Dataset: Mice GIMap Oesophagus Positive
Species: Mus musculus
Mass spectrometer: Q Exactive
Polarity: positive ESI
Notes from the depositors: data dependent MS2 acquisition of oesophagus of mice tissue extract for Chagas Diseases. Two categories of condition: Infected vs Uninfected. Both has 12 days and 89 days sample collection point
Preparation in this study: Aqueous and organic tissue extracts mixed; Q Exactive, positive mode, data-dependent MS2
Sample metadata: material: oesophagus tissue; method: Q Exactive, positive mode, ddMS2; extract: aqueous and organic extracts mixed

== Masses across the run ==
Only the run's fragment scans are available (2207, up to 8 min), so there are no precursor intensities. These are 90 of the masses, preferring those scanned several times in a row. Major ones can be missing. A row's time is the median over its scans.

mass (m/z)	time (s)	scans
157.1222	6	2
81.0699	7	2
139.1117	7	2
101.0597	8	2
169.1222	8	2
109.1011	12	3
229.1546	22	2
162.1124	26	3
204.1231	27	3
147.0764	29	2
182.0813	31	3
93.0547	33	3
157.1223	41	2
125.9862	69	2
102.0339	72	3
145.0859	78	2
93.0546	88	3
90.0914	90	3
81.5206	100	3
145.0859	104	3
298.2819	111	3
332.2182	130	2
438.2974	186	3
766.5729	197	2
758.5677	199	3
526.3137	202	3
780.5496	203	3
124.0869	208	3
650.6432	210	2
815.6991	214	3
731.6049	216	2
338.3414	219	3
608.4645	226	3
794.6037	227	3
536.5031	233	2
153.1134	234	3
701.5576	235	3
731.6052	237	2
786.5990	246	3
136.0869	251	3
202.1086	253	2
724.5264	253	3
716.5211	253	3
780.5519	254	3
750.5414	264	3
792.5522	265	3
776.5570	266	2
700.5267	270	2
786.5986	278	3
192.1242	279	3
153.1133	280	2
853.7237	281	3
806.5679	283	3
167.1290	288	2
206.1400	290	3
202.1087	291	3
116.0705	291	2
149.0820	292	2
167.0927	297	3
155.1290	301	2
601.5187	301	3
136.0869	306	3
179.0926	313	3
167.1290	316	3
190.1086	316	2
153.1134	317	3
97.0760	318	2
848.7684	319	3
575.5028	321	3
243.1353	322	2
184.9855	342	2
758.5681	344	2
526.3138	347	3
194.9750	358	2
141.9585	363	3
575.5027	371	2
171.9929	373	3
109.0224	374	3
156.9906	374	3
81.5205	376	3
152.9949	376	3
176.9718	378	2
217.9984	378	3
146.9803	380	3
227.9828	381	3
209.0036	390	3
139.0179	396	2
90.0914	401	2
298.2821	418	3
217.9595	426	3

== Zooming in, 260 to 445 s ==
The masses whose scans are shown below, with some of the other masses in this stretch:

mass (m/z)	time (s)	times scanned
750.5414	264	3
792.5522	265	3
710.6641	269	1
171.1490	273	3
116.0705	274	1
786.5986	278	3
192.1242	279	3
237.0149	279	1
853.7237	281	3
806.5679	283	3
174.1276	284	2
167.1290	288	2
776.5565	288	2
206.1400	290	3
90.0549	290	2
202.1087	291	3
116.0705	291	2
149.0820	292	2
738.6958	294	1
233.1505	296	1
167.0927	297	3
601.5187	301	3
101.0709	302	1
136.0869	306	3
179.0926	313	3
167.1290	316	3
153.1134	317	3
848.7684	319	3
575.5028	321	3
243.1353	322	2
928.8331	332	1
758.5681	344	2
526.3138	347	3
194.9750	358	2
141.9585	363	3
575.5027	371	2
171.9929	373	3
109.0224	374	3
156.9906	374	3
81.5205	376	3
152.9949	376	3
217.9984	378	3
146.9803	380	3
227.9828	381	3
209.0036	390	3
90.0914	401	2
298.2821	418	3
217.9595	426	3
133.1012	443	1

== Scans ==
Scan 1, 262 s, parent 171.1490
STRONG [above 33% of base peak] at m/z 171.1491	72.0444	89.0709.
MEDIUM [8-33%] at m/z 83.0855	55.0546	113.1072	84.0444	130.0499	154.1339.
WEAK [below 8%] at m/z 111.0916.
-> C9H19N2O+; most likely C9H18N2O as [M+H]+. No structure assigned.
Chance of each structure for C9H18N2O [M+H]+: 3-Cyclohexyl-1,1-dimethylurea, CN(C)C(=O)NC1CCCCC1: 0.27; none of these: 0.73
Peaks: m/z 55.0546 C4H7+; m/z 72.0444 C3H6NO+ (loss of C6H13N); m/z 83.0855 C6H11+ (loss of C3H8N2O); m/z 84.0444 C4H6NO+ (loss of C5H13N); m/z 89.0709 C3H9N2O+ (loss of C6H10); m/z 111.0916 C6H11N2+ (loss of C3H8O); m/z 113.1072 C6H13N2+ (loss of C3H6O); m/z 171.1491 C9H19N2O+ precursor

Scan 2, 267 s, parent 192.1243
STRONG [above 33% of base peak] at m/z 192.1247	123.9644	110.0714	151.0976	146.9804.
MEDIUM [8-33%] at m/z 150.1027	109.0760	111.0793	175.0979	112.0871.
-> Tentative composition C9H14N5+.
Peaks: m/z 109.0760 C6H9N2+ (loss of C3H5N3); m/z 110.0714 C5H8N3+ (loss of C4H6N2); m/z 112.0871 C5H10N3+ (loss of C4H4N2); m/z 150.1027 C8H12N3+ (loss of CH2N2); m/z 151.0976 C7H11N4+ (loss of C2H3N); m/z 175.0979 C9H11N4+ (loss of NH3); m/z 192.1247 C9H14N5+ precursor

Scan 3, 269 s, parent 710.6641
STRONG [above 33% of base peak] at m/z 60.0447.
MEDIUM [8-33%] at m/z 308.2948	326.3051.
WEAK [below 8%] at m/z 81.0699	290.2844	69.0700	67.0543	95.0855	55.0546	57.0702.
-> Ion formula C44H88NO5+; adduct and structure open. Likely class: Sphingolipids.
Peaks: m/z 55.0546 C4H7+; m/z 57.0702 C4H9+; m/z 60.0447 C2H6NO+; m/z 67.0543 C5H7+; m/z 69.0700 C5H9+; m/z 81.0699 C6H9+; m/z 95.0855 C7H11+; m/z 290.2844 C20H36N+; m/z 308.2948 C20H38NO+; m/z 326.3051 C20H40NO2+

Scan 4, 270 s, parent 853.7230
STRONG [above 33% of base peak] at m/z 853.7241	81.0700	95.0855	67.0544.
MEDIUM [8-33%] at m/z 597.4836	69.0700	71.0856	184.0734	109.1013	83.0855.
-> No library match. No formula scored well. Small ions: 109.1013 C8H13+, 95.0855 C7H11+, 83.0855 C6H11+, 81.0700 C6H9+, 71.0856 C5H11+, 69.0700 C5H9+, 67.0544 C5H7+.

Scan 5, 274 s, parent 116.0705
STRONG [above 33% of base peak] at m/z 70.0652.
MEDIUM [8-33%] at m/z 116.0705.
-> Likely Proline, O=C(O)C1CCCN1 (C5H9NO2, [M+H]+). Likely class: Carboxylic acids and derivatives.
Chance of each structure for C5H9NO2 [M+H]+: Proline, O=C(O)C1CCCN1: 0.81; none of these: 0.19
Peaks: m/z 70.0652 C4H8N+ pyrrolinium (proline/pyrrolidine immonium); m/z 116.0705 C5H10NO2+ precursor

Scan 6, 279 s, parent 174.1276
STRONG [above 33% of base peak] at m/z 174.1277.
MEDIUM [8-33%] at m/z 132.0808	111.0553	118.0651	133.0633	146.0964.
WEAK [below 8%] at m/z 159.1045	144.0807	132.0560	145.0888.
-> Ion formula C12H16N+; adduct and structure open.

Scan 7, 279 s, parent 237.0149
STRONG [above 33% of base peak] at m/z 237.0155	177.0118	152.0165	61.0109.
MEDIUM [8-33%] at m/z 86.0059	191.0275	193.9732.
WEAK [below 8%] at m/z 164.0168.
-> [M+H]+ of C10H8N2OS2; best candidate, uncertain: 2-(4,5-dihydro-1,3-thiazol-2-yl)-1,3-benzothiazol-6-ol, Oc1ccc2nc(C3=NCCS3)sc2c1. Likely class: Benzothiazoles.
Chance of each structure for C10H8N2OS2 [M+H]+: 2-(4,5-dihydro-1,3-thiazol-2-yl)-1,3-benzothiazol-6-ol, Oc1ccc2nc(C3=NCCS3)sc2c1: 0.52; 2-(4,5-dihydro-1,3-thiazol-2-yl)-1,2-benzothiazol-3-one, O=c1c2ccccc2sn1C1=NCCS1: 0.04; 2-(4,5-dihydro-1,3-thiazol-2-yl)-1,3-benzothiazol-4-ol, Oc1cccc2sc(C3=NCCS3)nc12: 0.04; none of these: 0.40
Peaks: m/z 61.0109 C2H5S+; m/z 86.0059 C3H4NS+; m/z 152.0165 C7H6NOS+ (loss of C3H3NS); m/z 164.0168 C8H6NOS+ (loss of C2H3NS); m/z 177.0118 C8H5N2OS+ (loss of C2H4S); m/z 191.0275 C9H7N2OS+ (loss of CH2S); m/z 237.0155 C10H9N2OS2+ precursor

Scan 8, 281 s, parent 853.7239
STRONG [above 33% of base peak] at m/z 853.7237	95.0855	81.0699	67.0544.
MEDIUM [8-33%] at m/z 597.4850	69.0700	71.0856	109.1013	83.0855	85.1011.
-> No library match. No formula scored well. Small ions: 109.1013 C8H13+, 95.0855 C7H11+, 85.1011 C6H13+, 83.0855 C6H11+, 81.0699 C6H9+, 71.0856 C5H11+, 69.0700 C5H9+, 67.0544 C5H7+.

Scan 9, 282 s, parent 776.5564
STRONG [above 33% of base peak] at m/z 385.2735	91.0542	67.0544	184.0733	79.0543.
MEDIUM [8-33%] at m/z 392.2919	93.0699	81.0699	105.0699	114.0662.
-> Tentative composition C45H79NO7P+.
Peaks: m/z 67.0544 C5H7+; m/z 79.0543 C6H7+; m/z 81.0699 C6H9+; m/z 91.0542 C7H7+; m/z 93.0699 C7H9+; m/z 105.0699 C8H9+; m/z 184.0733 C5H15NO4P+; m/z 385.2735 C25H37O3+; m/z 392.2919 C20H43NO4P+

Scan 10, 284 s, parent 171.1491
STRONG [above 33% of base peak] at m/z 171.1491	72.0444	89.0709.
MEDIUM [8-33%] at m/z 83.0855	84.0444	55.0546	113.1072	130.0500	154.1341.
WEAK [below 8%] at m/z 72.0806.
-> C9H19N2O+; most likely C9H18N2O as [M+H]+. No structure assigned.
Chance of each structure for C9H18N2O [M+H]+: 3-Cyclohexyl-1,1-dimethylurea, CN(C)C(=O)NC1CCCCC1: 0.27; none of these: 0.73
Peaks: m/z 55.0546 C4H7+; m/z 72.0444 C3H6NO+ (loss of C6H13N); m/z 72.0806 C4H10N+ (loss of C5H9NO); m/z 83.0855 C6H11+ (loss of C3H8N2O); m/z 84.0444 C4H6NO+ (loss of C5H13N); m/z 89.0709 C3H9N2O+ (loss of C6H10); m/z 113.1072 C6H13N2+ (loss of C3H6O); m/z 171.1491 C9H19N2O+ precursor

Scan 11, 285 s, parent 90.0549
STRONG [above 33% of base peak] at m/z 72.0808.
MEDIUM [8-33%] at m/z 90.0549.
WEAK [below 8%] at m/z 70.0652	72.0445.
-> Ion formula C3H8NO2+; adduct and structure open. Some main peaks are unassigned, so the spectrum may be mixed.

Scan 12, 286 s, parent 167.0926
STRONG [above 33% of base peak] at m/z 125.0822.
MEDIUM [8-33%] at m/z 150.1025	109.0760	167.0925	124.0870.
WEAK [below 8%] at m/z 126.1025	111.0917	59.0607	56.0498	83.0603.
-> C7H11N4O+; most likely C7H10N4O as [M+H]+. No structure assigned. Likely class: Organonitrogen compounds.
Chance of each structure for C7H10N4O [M+H]+: CC(=O)Nc1nc(C)nc(C)n1 (in silico): 0.09; CC(=O)Nc1nnc(C)c(C)n1 (in silico): 0.05; N-(4-amino-2-methylpyrimidin-5-yl)acetamide, CC(=O)Nc1cnc(C)nc1N: 0.04; none of these: 0.82
Peaks: m/z 56.0498 C3H6N+; m/z 59.0607 C2H7N2+; m/z 83.0603 C4H7N2+ (loss of C3H4N2O); m/z 109.0760 C6H9N2+ (loss of CH2N2O); m/z 111.0917 C6H11N2+ (loss of CN2O); m/z 124.0870 C6H10N3+ (loss of HNCO); m/z 125.0822 C5H9N4+ (loss of C2H2O); m/z 167.0925 C7H11N4O+ precursor

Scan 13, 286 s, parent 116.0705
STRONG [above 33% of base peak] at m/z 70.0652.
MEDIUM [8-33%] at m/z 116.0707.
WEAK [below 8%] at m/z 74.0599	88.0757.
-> Likely Proline, O=C(O)C1CCCN1 (C5H9NO2, [M+H]+). Likely class: Carboxylic acids and derivatives.
Chance of each structure for C5H9NO2 [M+H]+: Proline, O=C(O)C1CCCN1: 0.81; none of these: 0.19
Peaks: m/z 70.0652 C4H8N+ pyrrolinium (proline/pyrrolidine immonium); m/z 74.0599 C3H8NO+ (loss of C2H2O); m/z 88.0757 C4H10NO+ (loss of CO); m/z 116.0707 C5H10NO2+ precursor

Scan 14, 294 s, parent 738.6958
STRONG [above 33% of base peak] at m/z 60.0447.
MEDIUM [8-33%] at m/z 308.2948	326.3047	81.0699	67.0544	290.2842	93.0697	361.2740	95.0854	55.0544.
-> Ion formula C46H92NO5+; adduct and structure open. Likely class: Sphingolipids.
Peaks: m/z 55.0544 C4H7+; m/z 60.0447 C2H6NO+; m/z 67.0544 C5H7+; m/z 81.0699 C6H9+; m/z 93.0697 C7H9+; m/z 95.0854 C7H11+; m/z 290.2842 C20H36N+; m/z 308.2948 C20H38NO+; m/z 326.3047 C20H40NO2+; m/z 361.2740 C23H37O3+

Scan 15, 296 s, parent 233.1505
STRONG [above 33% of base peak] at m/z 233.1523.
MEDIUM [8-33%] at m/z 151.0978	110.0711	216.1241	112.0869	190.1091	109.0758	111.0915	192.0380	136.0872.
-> Ion formula C11H17N6+; adduct and structure open.
Peaks: m/z 109.0758 C6H9N2+; m/z 110.0711 C5H8N3+; m/z 111.0915 C6H11N2+; m/z 112.0869 C5H10N3+; m/z 136.0872 C7H10N3+ (loss of C4H7N3); m/z 151.0978 C7H11N4+ (loss of C4H6N2); m/z 190.1091 C9H12N5+ (loss of C2H5N); m/z 216.1241 C11H14N5+ (loss of NH3); m/z 233.1523 C11H17N6+ precursor

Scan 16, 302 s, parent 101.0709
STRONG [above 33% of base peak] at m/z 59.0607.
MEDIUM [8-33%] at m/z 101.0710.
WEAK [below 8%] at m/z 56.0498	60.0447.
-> C4H9N2O+; most likely C4H8N2O as [M+H]+. No structure assigned.
Peaks: m/z 56.0498 C3H6N+ (loss of CH3NO); m/z 59.0607 C2H7N2+ (loss of C2H2O); m/z 60.0447 C2H6NO+ (loss of C2H3N); m/z 101.0710 C4H9N2O+ precursor

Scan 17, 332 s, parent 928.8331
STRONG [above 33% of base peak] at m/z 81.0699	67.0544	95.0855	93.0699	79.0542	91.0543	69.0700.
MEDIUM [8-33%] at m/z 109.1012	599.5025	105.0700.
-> C59H110NO6+; most likely C59H106O6 as [M+NH4]+. No structure assigned. Likely class: Glycerolipids.
Peaks: m/z 67.0544 C5H7+; m/z 69.0700 C5H9+; m/z 79.0542 C6H7+; m/z 81.0699 C6H9+; m/z 91.0543 C7H7+; m/z 93.0699 C7H9+; m/z 95.0855 C7H11+; m/z 105.0700 C8H9+; m/z 109.1012 C8H13+; m/z 599.5025 C39H67O4+

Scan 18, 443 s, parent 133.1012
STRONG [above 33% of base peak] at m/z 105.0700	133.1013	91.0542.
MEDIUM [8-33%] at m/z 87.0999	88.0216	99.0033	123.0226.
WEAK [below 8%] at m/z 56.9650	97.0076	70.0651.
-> Ion formula C10H13+; adduct and structure open.
Peaks: m/z 91.0542 C7H7+ (loss of C3H6); m/z 105.0700 C8H9+ (loss of C2H4); m/z 133.1013 C10H13+ precursor

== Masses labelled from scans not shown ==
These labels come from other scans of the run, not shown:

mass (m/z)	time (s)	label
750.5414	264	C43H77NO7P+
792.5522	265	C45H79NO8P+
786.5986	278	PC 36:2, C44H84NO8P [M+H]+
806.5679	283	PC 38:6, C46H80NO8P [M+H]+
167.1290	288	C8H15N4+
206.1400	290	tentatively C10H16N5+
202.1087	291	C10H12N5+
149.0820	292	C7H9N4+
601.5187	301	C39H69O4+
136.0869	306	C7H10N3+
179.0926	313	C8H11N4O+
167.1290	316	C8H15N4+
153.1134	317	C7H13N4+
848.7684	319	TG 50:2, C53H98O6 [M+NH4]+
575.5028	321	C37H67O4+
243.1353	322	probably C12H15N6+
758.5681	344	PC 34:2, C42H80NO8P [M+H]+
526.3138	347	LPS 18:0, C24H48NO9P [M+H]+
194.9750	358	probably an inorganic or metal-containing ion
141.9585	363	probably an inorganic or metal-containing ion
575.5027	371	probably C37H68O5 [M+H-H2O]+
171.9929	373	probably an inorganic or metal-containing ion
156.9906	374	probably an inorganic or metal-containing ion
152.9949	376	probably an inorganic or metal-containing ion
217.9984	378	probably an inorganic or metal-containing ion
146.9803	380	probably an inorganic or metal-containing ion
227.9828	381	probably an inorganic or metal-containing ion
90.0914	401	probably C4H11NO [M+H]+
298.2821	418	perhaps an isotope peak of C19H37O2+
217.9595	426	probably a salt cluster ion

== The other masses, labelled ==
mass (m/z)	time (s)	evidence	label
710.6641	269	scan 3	C44H88NO5+
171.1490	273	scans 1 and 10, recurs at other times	probably C9H18N2O [M+H]+ (perhaps background, or a peak's tail)
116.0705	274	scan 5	likely Proline, C5H9NO2 [M+H]+
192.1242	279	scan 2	tentatively C9H14N5+
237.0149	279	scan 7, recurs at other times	tentatively 2-(4,5-dihydro-1,3-thiazol-2-yl)-1,3-benzothiazol-6-ol, C10H8N2OS2 [M+H]+ (perhaps background, or a peak's tail)
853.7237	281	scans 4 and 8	unlabelled
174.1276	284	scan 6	probably C12H16N+
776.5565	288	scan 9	tentatively C45H79NO7P+
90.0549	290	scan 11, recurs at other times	probably C3H8NO2+ (the spectrum may be mixed) (perhaps background, or a peak's tail)
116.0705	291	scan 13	likely Proline, C5H9NO2 [M+H]+
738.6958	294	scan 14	C46H92NO5+
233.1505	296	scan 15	C11H17N6+
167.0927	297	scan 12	probably C7H10N4O [M+H]+
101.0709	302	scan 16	probably C4H8N2O [M+H]+
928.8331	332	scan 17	probably C59H106O6 [M+NH4]+
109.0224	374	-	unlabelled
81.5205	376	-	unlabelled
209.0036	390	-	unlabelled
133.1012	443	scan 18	C10H13+